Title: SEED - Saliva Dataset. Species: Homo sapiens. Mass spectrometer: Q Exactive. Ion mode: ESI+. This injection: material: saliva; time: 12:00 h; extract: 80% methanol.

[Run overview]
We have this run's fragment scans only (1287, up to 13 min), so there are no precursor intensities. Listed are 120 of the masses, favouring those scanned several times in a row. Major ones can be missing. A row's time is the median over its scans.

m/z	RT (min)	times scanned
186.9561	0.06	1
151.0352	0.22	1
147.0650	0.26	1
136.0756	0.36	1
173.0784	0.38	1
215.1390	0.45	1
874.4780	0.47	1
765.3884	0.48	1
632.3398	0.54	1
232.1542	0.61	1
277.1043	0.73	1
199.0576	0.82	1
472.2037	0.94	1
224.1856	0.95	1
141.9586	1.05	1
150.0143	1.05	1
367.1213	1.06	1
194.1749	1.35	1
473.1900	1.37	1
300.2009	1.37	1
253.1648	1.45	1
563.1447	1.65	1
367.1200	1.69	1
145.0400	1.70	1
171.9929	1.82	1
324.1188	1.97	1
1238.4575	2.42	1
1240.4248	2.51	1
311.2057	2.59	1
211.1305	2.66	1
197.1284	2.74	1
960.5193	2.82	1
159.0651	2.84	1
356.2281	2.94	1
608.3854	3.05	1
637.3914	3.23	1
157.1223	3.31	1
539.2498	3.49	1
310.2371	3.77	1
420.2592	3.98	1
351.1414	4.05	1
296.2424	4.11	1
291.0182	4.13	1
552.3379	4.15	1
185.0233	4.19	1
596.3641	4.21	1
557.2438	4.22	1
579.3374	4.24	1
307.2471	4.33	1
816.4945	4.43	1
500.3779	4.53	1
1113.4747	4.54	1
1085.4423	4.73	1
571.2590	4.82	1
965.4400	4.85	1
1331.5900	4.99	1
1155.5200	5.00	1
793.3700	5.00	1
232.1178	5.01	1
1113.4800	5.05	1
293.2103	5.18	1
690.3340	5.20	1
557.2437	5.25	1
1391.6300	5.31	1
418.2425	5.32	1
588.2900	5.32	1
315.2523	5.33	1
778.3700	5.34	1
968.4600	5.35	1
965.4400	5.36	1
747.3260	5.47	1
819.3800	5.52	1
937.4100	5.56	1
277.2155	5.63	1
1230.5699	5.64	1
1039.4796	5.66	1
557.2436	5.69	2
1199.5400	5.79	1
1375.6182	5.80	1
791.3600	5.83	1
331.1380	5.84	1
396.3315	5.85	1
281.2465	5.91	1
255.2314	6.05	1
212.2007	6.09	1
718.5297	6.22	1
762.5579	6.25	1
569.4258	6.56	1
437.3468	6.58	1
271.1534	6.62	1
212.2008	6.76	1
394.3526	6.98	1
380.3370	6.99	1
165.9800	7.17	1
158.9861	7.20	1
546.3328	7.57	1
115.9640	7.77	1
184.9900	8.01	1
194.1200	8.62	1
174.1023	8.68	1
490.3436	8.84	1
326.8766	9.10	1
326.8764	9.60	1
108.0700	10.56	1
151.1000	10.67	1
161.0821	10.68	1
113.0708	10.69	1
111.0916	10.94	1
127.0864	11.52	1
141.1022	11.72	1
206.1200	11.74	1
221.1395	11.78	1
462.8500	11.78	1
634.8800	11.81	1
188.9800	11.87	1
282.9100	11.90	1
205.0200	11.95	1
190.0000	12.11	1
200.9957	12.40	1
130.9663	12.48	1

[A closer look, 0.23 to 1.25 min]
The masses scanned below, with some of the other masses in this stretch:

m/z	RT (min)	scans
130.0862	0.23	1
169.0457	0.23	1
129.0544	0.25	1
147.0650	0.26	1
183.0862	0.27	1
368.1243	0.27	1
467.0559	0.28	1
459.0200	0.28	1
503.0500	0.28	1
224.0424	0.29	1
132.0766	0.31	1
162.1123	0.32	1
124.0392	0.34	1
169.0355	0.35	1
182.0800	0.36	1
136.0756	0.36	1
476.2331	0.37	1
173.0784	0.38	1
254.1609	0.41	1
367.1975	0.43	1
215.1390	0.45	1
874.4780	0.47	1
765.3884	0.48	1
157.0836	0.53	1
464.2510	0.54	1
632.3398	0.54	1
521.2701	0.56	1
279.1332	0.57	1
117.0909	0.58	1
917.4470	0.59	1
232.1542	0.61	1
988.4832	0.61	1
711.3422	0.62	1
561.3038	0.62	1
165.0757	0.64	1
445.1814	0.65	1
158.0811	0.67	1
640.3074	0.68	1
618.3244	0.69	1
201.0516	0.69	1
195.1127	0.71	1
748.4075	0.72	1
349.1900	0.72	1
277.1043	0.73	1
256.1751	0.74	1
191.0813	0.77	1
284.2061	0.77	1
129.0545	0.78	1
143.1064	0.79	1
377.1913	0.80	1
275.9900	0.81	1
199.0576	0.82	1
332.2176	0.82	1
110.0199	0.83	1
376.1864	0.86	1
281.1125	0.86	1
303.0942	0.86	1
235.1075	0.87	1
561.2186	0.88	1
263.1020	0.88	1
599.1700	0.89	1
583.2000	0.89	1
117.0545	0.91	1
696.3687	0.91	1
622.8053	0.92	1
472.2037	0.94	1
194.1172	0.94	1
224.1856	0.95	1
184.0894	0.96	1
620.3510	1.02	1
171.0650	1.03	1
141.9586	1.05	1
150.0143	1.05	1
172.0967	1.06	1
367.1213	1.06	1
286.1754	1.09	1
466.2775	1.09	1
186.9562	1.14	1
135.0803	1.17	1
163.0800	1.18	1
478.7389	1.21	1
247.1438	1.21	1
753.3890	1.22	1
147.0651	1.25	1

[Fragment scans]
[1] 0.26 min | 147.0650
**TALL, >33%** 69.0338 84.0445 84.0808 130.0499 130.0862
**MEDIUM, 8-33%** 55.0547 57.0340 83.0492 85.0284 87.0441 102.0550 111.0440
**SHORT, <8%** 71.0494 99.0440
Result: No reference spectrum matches. No formula scored well. Mass differences fit 2 H2O to 111.0440, C2H4O2 to 87.0441, CH2O2 + H2O to 83.0492. Small ions: 102.0550 C4H8NO2+, 87.0441 C4H7O2+, 85.0284 C4H5O2+, 84.0808 C5H10N+, 84.0445 C4H6NO+, 83.0492 C5H7O+, 71.0494 C4H7O+, 69.0338 C4H5O+, 57.0340 C3H5O+, 55.0547 C4H7+. Commonly read as 84.0808 (lysine or pipecolate immonium), 84.0445 (glutamate or glutamine fragment), though other structures fit.

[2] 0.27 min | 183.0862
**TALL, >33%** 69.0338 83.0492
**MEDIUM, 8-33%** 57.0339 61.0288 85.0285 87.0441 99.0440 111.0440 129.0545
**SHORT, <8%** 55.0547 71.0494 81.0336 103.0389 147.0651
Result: Tentative: Mannitol (C6H14O6, [M+H]+), OCC(O)C(O)C(O)C(O)CO, or a close isomer. (Organic oxygen compounds / Organooxygen compounds).
Peaks:
m/z 147.0651 C6H11O4+ (2 H2O lost)
m/z 129.0545 C6H9O3+ (3 H2O lost)
m/z 111.0440 C6H7O2+
m/z 103.0389 C4H7O3+
m/z 99.0440 C5H7O2+
m/z 87.0441 C4H7O2+
m/z 85.0285 C4H5O2+
m/z 83.0492 C5H7O+
m/z 81.0336 C5H5O+
m/z 71.0494 C4H7O+
m/z 69.0338 C4H5O+
m/z 61.0288 C2H5O2+
m/z 57.0339 C3H5O+
m/z 55.0547 C4H7+

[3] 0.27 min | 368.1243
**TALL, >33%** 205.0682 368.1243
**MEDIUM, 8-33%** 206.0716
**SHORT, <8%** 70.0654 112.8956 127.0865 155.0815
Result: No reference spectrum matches. Formula candidates: C19H18N3O5+ 0.49.

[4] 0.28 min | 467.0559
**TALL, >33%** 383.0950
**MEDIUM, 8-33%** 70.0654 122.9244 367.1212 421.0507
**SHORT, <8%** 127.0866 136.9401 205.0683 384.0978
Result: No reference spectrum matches. No formula scored well. Mass differences fit CH2O2 to 421.0507. Small ions: 70.0654 C4H8N+.

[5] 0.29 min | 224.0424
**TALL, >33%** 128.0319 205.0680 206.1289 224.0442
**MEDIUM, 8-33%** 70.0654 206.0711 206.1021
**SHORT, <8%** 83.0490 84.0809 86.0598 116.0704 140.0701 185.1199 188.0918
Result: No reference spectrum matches. No formula scored well. Small ions: 116.0704 C5H10NO2+, 86.0598 C4H8NO+, 70.0654 C4H8N+. Commonly read as 70.0654 (proline immonium), though other structures fit.

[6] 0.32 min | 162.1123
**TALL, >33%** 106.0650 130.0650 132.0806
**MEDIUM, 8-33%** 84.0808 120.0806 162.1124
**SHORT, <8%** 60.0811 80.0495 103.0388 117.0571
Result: Ion formula C7H16NO3+; adduct and structure open. Much of the strong signal is not assigned to this ion.

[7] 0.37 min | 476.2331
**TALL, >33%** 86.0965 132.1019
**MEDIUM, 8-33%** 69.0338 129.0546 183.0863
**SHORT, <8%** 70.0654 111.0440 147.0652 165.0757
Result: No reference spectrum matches. Formula candidates: C18H38NO13+ 0.88. Assuming C18H38NO13+: assigned ions: 183.0863 C6H15O6+, 165.0757 C6H13O5+, 147.0652 C6H11O4+, 129.0546 C6H9O3+, 69.0338 C4H5O+.

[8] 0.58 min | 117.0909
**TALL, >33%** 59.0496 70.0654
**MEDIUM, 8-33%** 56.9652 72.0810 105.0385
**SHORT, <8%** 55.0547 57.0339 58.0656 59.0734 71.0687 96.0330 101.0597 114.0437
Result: Possibly a dimer of the ion at 59.0496. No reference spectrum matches. No formula scored well. Small ions: 72.0810 C4H10N+, 70.0654 C4H8N+, 59.0496 C3H7O+, 58.0656 C3H8N+, 57.0339 C3H5O+. Commonly read as 70.0654 (proline immonium), though other structures fit.

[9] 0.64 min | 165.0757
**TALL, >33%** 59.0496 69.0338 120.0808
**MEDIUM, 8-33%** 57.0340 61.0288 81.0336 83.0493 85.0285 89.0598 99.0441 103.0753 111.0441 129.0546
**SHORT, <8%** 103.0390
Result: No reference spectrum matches. No formula scored well. Mass differences fit 2 H2O to 129.0546, 3 H2O to 111.0441. Small ions: 103.0390 C4H7O3+, 99.0441 C5H7O2+, 89.0598 C4H9O2+, 61.0288 C2H5O2+, 59.0496 C3H7O+, 57.0340 C3H5O+.

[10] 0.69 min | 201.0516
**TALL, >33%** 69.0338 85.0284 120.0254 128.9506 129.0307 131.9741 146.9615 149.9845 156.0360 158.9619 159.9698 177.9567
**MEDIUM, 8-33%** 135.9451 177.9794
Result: Ion formula probably C10H10NaO3+. Another ion of the same compound would help confirm this. Much of the strong signal is not assigned to this ion.

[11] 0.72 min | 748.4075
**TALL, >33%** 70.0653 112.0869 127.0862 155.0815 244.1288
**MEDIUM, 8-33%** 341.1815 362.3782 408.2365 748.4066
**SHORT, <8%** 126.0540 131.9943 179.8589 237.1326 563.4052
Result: Ion C33H54N11O9+, likely [M+H]+ of C33H53N11O9; structure open. Likely class: Polypeptides.
Peaks:
m/z 748.4066 C33H54N11O9+ precursor
m/z 362.3782 C25H48N+
m/z 244.1288 C10H18N3O4+
m/z 155.0815 C7H11N2O2+
m/z 127.0862 C6H11N2O+
m/z 112.0869 C5H10N3+
m/z 70.0653 C4H8N+
Ranked candidates for C33H53N11O9 [M+H]+:
NCC(=O)N1CCCC1C(=O)N1CCCC1C(=O)NC(CCCN=C(N)N)C(=O)N1CCCC1C(=O)N1CCCC1C(=O)NC(CCC(N)=O)C(=O)O (in silico), p=0.17
none of these, p=0.83

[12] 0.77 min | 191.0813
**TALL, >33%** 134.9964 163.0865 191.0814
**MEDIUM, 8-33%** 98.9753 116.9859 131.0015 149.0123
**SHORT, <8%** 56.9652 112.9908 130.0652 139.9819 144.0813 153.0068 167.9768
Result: Ion C10H11N2O2+, likely [M+H]+ of C10H10N2O2; structure open.

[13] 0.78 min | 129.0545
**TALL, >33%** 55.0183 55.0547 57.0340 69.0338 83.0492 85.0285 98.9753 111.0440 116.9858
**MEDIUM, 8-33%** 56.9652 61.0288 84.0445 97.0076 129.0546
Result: Ion formula C6H9O3+; adduct and structure open.
Peaks:
m/z 129.0546 C6H9O3+ precursor
m/z 111.0440 C6H7O2+ (H2O lost)
m/z 85.0285 C4H5O2+ (C2H4O lost)
m/z 83.0492 C5H7O+ (CH2O2 lost)
m/z 69.0338 C4H5O+ (C2H4O2 lost)
m/z 61.0288 C2H5O2+ (C4H4O lost)
m/z 57.0340 C3H5O+ (C3H4O2 lost)
m/z 55.0547 C4H7+ (C2H2O3 lost)
m/z 55.0183 C3H3O+ (C3H6O2 lost)

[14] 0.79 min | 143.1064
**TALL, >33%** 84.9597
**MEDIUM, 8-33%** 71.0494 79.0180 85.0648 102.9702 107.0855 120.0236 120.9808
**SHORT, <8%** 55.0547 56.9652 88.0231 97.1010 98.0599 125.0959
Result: Ion formula probably C8H15O2+. Much of the strong signal is not assigned to this ion.

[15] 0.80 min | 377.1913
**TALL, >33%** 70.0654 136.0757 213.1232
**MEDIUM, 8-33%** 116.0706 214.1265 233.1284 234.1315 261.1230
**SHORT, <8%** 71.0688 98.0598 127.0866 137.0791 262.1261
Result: Ion formula probably C19H26N3O5+. What was isolated is the M+1 isotope of that ion.

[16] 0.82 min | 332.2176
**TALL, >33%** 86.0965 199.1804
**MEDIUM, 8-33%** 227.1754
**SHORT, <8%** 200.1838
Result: Ion C15H30N3O5+, likely [M+H]+ of C15H29N3O5; structure open. Likely class: Polypeptides.
Peaks:
m/z 227.1754 C12H23N2O2+
m/z 199.1804 C11H23N2O+
m/z 86.0965 C5H12N+

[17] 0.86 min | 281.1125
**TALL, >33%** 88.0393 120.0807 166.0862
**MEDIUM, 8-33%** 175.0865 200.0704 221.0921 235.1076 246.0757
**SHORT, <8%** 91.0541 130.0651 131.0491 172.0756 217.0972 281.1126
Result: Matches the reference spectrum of Asp-Phe. Formula C13H16N2O5, ion [M+H]+, structure NC(CC(=O)O)C(=O)NC(Cc1ccccc1)C(=O)O. Belongs to Organic acids and derivatives > Carboxylic acids and derivatives.
Peaks:
m/z 281.1126 C13H17N2O5+ precursor
m/z 246.0757 C13H12NO4+ (H2O + NH3 lost)
m/z 235.1076 C12H15N2O3+ (CH2O2 lost)
m/z 221.0921 C11H13N2O3+ (*C(N)C(=O)NC(Cc1ccccc1)C(=O)O)
m/z 217.0972 C12H13N2O2+ (CH2O2 + H2O lost)
m/z 200.0704 C12H10NO2+
m/z 175.0865 C10H11N2O+
m/z 172.0756 C11H10NO+
m/z 166.0862 C9H12NO2+ (*NC(Cc1ccccc1)C(=O)O)
m/z 131.0491 C9H7O+
m/z 130.0651 C9H8N+
m/z 120.0807 C8H10N+ phenylalanine immonium
m/z 91.0541 C7H7+ benzyl/tropylium
m/z 88.0393 C3H6NO2+

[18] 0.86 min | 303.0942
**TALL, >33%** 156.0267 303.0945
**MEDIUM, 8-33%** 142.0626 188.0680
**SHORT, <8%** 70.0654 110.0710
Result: Elutes with scan 17, and the two masses fit one molecule, C13H16N2O5, as [M+H]+ there and [M+Na]+ here. So this ion is probably C13H16N2NaO5+.
Peaks:
m/z 303.0945 C13H16N2NaO5+ precursor
m/z 188.0680 C9H11NNaO2+
m/z 156.0267 C4H7NNaO4+
m/z 142.0626 C8H9NNa+
m/z 70.0654 C4H8N+

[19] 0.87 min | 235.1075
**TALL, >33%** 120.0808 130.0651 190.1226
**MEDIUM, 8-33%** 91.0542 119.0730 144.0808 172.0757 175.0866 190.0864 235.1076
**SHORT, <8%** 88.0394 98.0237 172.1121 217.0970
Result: Ion formula C12H15N2O3+; adduct and structure open. Likely class: Carboxylic acids and derivatives. Possibly formed in the source.
Peaks:
m/z 235.1076 C12H15N2O3+ precursor
m/z 217.0970 C12H13N2O2+ (H2O lost)
m/z 190.0864 C11H12NO2+ (CH3NO lost)
m/z 175.0866 C10H11N2O+ (C2H4O2 lost)
m/z 172.0757 C11H10NO+ (CH5NO2 lost)
m/z 144.0808 C10H10N+ (C2H5NO3 lost)
m/z 130.0651 C9H8N+
m/z 120.0808 C8H10N+
m/z 119.0730 C8H9N+•
m/z 98.0237 C4H4NO2+
m/z 91.0542 C7H7+
m/z 88.0394 C3H6NO2+

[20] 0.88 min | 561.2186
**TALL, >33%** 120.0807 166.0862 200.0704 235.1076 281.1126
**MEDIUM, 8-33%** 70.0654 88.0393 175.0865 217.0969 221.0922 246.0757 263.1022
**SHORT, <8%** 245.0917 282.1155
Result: Elutes with scan 17, and the two masses fit one molecule, C13H16N2O5, as [M+H]+ there and [2M+H]+ here. The ion is then C26H33N4O10+.
Peaks:
m/z 281.1126 C13H17N2O5+
m/z 263.1022 C13H15N2O4+
m/z 246.0757 C13H12NO4+
m/z 245.0917 C13H13N2O3+
m/z 235.1076 C12H15N2O3+
m/z 221.0922 C11H13N2O3+
m/z 217.0969 C12H13N2O2+
m/z 200.0704 C12H10NO2+
m/z 175.0865 C10H11N2O+
m/z 166.0862 C9H12NO2+
m/z 120.0807 C8H10N+
m/z 88.0393 C3H6NO2+
m/z 70.0654 C4H8N+

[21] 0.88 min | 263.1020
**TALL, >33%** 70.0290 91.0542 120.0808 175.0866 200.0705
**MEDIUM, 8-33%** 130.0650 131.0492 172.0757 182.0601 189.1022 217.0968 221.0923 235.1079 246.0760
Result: Comes out with scan 17, and together they fit one molecule, C13H16N2O5, as [M+H]+ there and [M+H-H2O]+ here. That would make the ion C13H15N2O4+.
Peaks:
m/z 246.0760 C13H12NO4+ (NH3 lost)
m/z 235.1079 C12H15N2O3+ (CO lost)
m/z 221.0923 C11H13N2O3+ (C2H2O lost)
m/z 217.0968 C12H13N2O2+ (CH2O2 lost)
m/z 200.0705 C12H10NO2+ (CH5NO2 lost)
m/z 189.1022 C11H13N2O+ (C2H2O3 lost)
m/z 182.0601 C12H8NO+
m/z 175.0866 C10H11N2O+ (C3H4O3 lost)
m/z 172.0757 C11H10NO+ (C2H5NO3 lost)
m/z 131.0492 C9H7O+
m/z 130.0650 C9H8N+
m/z 120.0808 C8H10N+
m/z 91.0542 C7H7+
m/z 70.0290 C3H4NO+

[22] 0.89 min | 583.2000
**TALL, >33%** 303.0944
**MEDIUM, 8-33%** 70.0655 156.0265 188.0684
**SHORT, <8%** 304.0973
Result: Appears at about the same time as scan 17, and the two masses fit one molecule, C13H16N2O5, as [M+H]+ there and [2M+Na]+ here. That would make the ion C26H32N4NaO10+.
Peaks:
m/z 188.0684 C9H11NNaO2+
m/z 156.0265 C4H7NNaO4+
m/z 70.0655 C4H8N+

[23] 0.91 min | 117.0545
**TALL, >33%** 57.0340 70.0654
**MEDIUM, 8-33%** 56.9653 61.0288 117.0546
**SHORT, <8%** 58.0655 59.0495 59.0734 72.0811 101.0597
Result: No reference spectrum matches. No formula scored well. Mass differences fit C2H4O2 to 57.0340. Small ions: 61.0288 C2H5O2+, 57.0340 C3H5O+.

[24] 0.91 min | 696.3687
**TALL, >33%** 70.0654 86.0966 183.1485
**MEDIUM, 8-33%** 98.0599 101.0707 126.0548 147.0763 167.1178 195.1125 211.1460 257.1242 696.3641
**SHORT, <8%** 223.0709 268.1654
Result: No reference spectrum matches. No formula scored well. Small ions: 147.0763 C5H11N2O3+, 101.0707 C4H9N2O+, 86.0966 C5H12N+, 70.0654 C4H8N+. Commonly read as 86.0966 (leucine or isoleucine immonium), 70.0654 (proline immonium), though other structures fit.

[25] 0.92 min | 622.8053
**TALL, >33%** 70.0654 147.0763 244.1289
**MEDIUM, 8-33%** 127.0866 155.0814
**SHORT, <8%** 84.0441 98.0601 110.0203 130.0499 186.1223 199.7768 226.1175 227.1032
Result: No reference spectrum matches. No formula scored well. Small ions: 147.0763 C5H11N2O3+, 130.0499 C5H8NO3+, 98.0601 C5H8NO+, 70.0654 C4H8N+. Commonly read as 70.0654 (proline immonium), though other structures fit.

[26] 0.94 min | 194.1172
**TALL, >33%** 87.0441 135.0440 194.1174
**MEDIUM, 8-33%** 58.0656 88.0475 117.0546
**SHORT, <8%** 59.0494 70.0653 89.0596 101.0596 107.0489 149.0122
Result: Ion formula C11H16NO2+; adduct and structure open.
Peaks:
m/z 194.1174 C11H16NO2+ precursor
m/z 135.0440 C8H7O2+ (C3H9N lost)
m/z 107.0489 C7H7O+ (C4H9NO lost)
m/z 101.0596 C5H9O2+ (C6H7N lost)
m/z 87.0441 C4H7O2+
m/z 70.0653 C4H8N+
m/z 59.0494 C3H7O+
m/z 58.0656 C3H8N+

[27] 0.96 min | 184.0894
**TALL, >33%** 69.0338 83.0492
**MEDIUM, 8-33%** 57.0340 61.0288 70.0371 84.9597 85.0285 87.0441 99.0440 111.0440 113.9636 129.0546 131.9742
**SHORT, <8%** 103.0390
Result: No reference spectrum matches. No formula scored well.

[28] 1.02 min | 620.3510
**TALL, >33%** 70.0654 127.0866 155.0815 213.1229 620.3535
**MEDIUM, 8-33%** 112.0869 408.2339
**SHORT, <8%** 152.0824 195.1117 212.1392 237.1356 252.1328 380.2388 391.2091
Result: Ion C28H46N9O7+, likely [M+H]+ of C28H45N9O7; structure open. Likely class: Polypeptides.
Peaks:
m/z 620.3535 C28H46N9O7+ precursor
m/z 408.2339 C18H30N7O4+
m/z 391.2091 C18H27N6O4+
m/z 213.1229 C10H17N2O3+
m/z 212.1392 C10H18N3O2+
m/z 155.0815 C7H11N2O2+
m/z 152.0824 C7H10N3O+
m/z 127.0866 C6H11N2O+
m/z 112.0869 C5H10N3+
m/z 70.0654 C4H8N+
Ranked candidates for C28H45N9O7 [M+H]+:
NCC(=O)N1CCCC1C(=O)NC(CCCN=C(N)N)C(=O)N1CCCC1C(=O)N1CCCC1C(=O)N1CCCC1C(=O)O, p=0.36
none of these, p=0.64

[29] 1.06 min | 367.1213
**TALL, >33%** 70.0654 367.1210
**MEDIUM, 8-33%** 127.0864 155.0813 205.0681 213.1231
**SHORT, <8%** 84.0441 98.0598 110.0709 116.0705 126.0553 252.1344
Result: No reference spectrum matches. No formula scored well. Mass differences fit C6H10O5 to 205.0681. Small ions: 126.0553 C6H8NO2+, 110.0709 C5H8N3+, 70.0654 C4H8N+. Commonly read as 70.0654 (proline immonium), though other structures fit.

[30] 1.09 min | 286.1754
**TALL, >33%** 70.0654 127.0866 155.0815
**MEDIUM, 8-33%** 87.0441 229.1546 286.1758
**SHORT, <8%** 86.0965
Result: Ion C13H24N3O4+, likely [M+H]+ of C13H23N3O4; structure open. Likely class: Polypeptides.
Peaks:
m/z 286.1758 C13H24N3O4+ precursor
m/z 229.1546 C11H21N2O3+ (C2H3NO lost)
m/z 155.0815 C7H11N2O2+
m/z 127.0866 C6H11N2O+
m/z 87.0441 C4H7O2+
m/z 86.0965 C5H12N+
m/z 70.0654 C4H8N+

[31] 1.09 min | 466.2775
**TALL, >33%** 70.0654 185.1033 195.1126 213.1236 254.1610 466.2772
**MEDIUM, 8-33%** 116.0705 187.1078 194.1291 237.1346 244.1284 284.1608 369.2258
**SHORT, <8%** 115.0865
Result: Ion C21H36N7O5+, likely [M+H]+ of C21H35N7O5; structure open. Likely class: Polypeptides.
Peaks:
m/z 466.2772 C21H36N7O5+ precursor
m/z 284.1608 C13H22N3O4+
m/z 254.1610 C11H20N5O2+
m/z 244.1284 C10H18N3O4+
m/z 237.1346 C11H17N4O2+
m/z 213.1236 C10H17N2O3+
m/z 195.1126 C10H15N2O2+
m/z 194.1291 C10H16N3O+
m/z 187.1078 C8H15N2O3+
m/z 185.1033 C7H13N4O2+
m/z 116.0705 C5H10NO2+
m/z 115.0865 C5H11N2O+
m/z 70.0654 C4H8N+
Ranked candidates for C21H35N7O5 [M+H]+:
N=C(N)NCCCC(NC(=O)C1CCCN1)C(=O)N1CCCC1C(=O)N1CCCC1C(=O)O (in silico), p=0.19
N=C(N)NCCCC(N)C(=O)N1CCCC1C(=O)N1CCCC1C(=O)N1CCCC1C(=O)O (in silico), p=0.03
none of these, p=0.78

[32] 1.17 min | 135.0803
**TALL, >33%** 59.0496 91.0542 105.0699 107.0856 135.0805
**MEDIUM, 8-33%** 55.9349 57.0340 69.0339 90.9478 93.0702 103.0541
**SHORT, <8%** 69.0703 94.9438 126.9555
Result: Ion formula C9H11O+; adduct and structure open.
Peaks:
m/z 135.0805 C9H11O+ precursor
m/z 107.0856 C8H11+ (CO lost)
m/z 105.0699 C8H9+ (CH2O lost)
m/z 103.0541 C8H7+ (CH4O lost)
m/z 93.0702 C7H9+ (C2H2O lost)
m/z 91.0542 C7H7+ (C2H4O lost)
m/z 69.0703 C5H9+ (C4H2O lost)
m/z 69.0339 C4H5O+ (C5H6 lost)
m/z 59.0496 C3H7O+ (C6H4 lost)
m/z 57.0340 C3H5O+ (C6H6 lost)

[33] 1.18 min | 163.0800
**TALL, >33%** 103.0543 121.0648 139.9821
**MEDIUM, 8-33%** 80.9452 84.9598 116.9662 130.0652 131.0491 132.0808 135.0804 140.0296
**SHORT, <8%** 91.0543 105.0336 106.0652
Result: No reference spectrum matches. No formula scored well.

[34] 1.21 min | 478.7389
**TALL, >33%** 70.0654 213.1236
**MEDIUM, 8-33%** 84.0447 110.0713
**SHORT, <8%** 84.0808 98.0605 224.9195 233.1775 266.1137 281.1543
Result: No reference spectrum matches. No formula scored well. Small ions: 98.0605 C5H8NO+, 84.0447 C4H6NO+, 70.0654 C4H8N+. Commonly read as 70.0654 (proline immonium), though other structures fit.

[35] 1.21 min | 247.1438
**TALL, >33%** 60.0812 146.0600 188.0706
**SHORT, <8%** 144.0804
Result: Ion formula C14H19N2O2+; adduct and structure open. Likely class: Carboxylic acids and derivatives.
Peaks:
m/z 188.0706 C11H10NO2+ (C3H9N lost)
m/z 146.0600 C9H8NO+
m/z 144.0804 C10H10N+
m/z 60.0812 C3H10N+

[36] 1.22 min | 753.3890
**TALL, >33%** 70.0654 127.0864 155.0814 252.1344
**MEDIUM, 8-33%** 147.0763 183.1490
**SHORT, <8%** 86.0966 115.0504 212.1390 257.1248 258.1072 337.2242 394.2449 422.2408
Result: Ion C32H53N10O11+, likely [M+H]+ of C32H52N10O11; structure open.
Peaks:
m/z 337.2242 C17H29N4O3+
m/z 252.1344 C12H18N3O3+
m/z 212.1390 C10H18N3O2+
m/z 183.1490 C10H19N2O+
m/z 155.0814 C7H11N2O2+
m/z 147.0763 C5H11N2O3+
m/z 127.0864 C6H11N2O+
m/z 115.0504 C4H7N2O2+
m/z 86.0966 C5H12N+
m/z 70.0654 C4H8N+
Ranked candidates for C32H52N10O11 [M+H]+:
CC(C)CC(NC(=O)C1CCCN1C(=O)C1CCCN1C(=O)CN)C(=O)NCC(=O)NCC(=O)NC(CCC(N)=O)C(=O)NC(CCC(N)=O)C(=O)O (in silico), p=0.09
CCC(C)C(NC(=O)C1CCCN1C(=O)C1CCCN1C(=O)CN)C(=O)NCC(=O)NCC(=O)NC(CCC(N)=O)C(=O)NC(CCC(N)=O)C(=O)O (in silico), p=0.06
none of these, p=0.85

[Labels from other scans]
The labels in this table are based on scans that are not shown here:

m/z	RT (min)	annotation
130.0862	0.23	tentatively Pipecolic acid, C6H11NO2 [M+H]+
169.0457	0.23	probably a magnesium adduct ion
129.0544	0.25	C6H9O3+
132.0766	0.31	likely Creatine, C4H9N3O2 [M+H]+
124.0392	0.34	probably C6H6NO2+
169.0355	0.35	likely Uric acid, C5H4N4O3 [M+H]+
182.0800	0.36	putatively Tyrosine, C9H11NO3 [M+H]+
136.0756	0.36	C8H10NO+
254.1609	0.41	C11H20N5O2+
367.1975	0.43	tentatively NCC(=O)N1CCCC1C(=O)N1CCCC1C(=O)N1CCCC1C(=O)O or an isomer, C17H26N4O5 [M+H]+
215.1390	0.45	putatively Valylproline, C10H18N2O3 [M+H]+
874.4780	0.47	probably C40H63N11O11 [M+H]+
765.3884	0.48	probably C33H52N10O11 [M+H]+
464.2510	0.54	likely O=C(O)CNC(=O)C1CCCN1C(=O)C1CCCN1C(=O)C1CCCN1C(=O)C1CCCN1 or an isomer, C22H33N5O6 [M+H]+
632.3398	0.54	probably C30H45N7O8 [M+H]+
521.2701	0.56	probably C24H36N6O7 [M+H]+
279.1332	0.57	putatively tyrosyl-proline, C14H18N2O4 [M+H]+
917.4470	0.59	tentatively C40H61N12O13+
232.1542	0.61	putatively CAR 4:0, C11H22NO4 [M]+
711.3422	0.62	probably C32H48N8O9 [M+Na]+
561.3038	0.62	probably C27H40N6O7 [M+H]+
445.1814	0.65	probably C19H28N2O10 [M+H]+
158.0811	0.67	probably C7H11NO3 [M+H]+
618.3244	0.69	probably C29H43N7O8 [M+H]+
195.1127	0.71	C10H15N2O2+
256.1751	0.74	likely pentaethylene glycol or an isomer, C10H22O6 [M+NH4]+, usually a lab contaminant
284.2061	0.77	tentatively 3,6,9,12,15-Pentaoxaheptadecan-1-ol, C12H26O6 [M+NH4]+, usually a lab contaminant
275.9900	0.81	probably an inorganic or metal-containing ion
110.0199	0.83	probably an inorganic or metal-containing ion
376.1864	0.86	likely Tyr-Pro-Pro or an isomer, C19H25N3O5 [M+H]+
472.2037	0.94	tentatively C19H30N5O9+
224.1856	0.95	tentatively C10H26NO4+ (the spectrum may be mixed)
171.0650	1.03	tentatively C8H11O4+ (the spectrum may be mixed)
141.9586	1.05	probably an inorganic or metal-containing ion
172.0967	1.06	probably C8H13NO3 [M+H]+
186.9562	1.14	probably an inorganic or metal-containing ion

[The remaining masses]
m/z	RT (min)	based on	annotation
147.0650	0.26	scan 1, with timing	probably [M+H-2H2O]+ of the molecule that gives 183.0862 (tentatively Mannitol or an isomer)
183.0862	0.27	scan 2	tentatively Mannitol or an isomer, C6H14O6 [M+H]+
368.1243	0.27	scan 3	unknown
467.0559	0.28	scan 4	unknown
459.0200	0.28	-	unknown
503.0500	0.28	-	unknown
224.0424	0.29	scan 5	unknown
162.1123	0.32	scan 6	probably C7H16NO3+ (the spectrum may be mixed)
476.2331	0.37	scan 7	unknown
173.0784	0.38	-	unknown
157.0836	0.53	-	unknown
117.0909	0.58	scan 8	unknown
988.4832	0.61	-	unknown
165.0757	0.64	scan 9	unknown
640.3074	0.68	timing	probably [M+Na]+ of the molecule that gives 618.3244 (C29H43N7O8)
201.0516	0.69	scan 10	tentatively C10H10NaO3+ (the spectrum may be mixed)
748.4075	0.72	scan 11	probably C33H53N11O9 [M+H]+
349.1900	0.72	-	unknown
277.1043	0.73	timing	probably [M+K]+ of the molecule that gives 256.1751 (likely pentaethylene glycol or an isomer), usually a lab contaminant
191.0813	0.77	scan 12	probably C10H10N2O2 [M+H]+
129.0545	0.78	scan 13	C6H9O3+
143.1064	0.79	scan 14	tentatively C8H15O2+ (the spectrum may be mixed)
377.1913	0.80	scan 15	perhaps an isotope peak of C19H26N3O5+
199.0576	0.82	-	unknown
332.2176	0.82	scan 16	probably C15H29N3O5 [M+H]+
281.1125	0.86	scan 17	putatively Asp-Phe, C13H16N2O5 [M+H]+
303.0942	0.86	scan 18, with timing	probably [M+Na]+ of the molecule that gives 281.1125 (putatively Asp-Phe)
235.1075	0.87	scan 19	C12H15N2O3+
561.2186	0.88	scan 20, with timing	probably [2M+H]+ of the molecule that gives 281.1125 (putatively Asp-Phe)
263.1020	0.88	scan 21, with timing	probably [M+H-H2O]+ of the molecule that gives 281.1125 (putatively Asp-Phe)
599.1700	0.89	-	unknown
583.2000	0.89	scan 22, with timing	probably [2M+Na]+ of the molecule that gives 281.1125 (putatively Asp-Phe)
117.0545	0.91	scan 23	unknown
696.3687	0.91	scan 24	unknown
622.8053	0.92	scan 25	unknown
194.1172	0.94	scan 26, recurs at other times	C11H16NO2+ (perhaps background, or a peak's tail)
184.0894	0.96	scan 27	unknown
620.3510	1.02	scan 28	probably C28H45N9O7 [M+H]+
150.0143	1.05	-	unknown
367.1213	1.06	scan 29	unknown
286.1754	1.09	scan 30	probably C13H23N3O4 [M+H]+
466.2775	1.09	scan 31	probably C21H35N7O5 [M+H]+
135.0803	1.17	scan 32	C9H11O+
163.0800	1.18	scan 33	unknown
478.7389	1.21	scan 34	unknown
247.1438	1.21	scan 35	C14H19N2O2+
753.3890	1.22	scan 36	probably C32H52N10O11 [M+H]+
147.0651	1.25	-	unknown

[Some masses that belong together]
- At 0.27 min, 2 masses probably come from one molecule, tentatively Mannitol or an isomer (C6H14O6): 183.0862 [M+H]+ and 147.0650 [M+H-2H2O]+.
- At 0.69 min, 2 masses probably come from one molecule, C29H43N7O8: 618.3244 [M+H]+ and 640.3074 [M+Na]+.
- At 0.74 min, 2 masses probably come from one molecule, likely pentaethylene glycol or an isomer (C10H22O6), usually a lab contaminant: 256.1751 [M+NH4]+ and 277.1043 [M+K]+.
- At 0.86 min, 5 masses probably come from one molecule, putatively Asp-Phe (C13H16N2O5): 281.1125 [M+H]+, 303.0942 [M+Na]+, 263.1020 [M+H-H2O]+, 561.2186 [2M+H]+ and 583.2000 [2M+Na]+.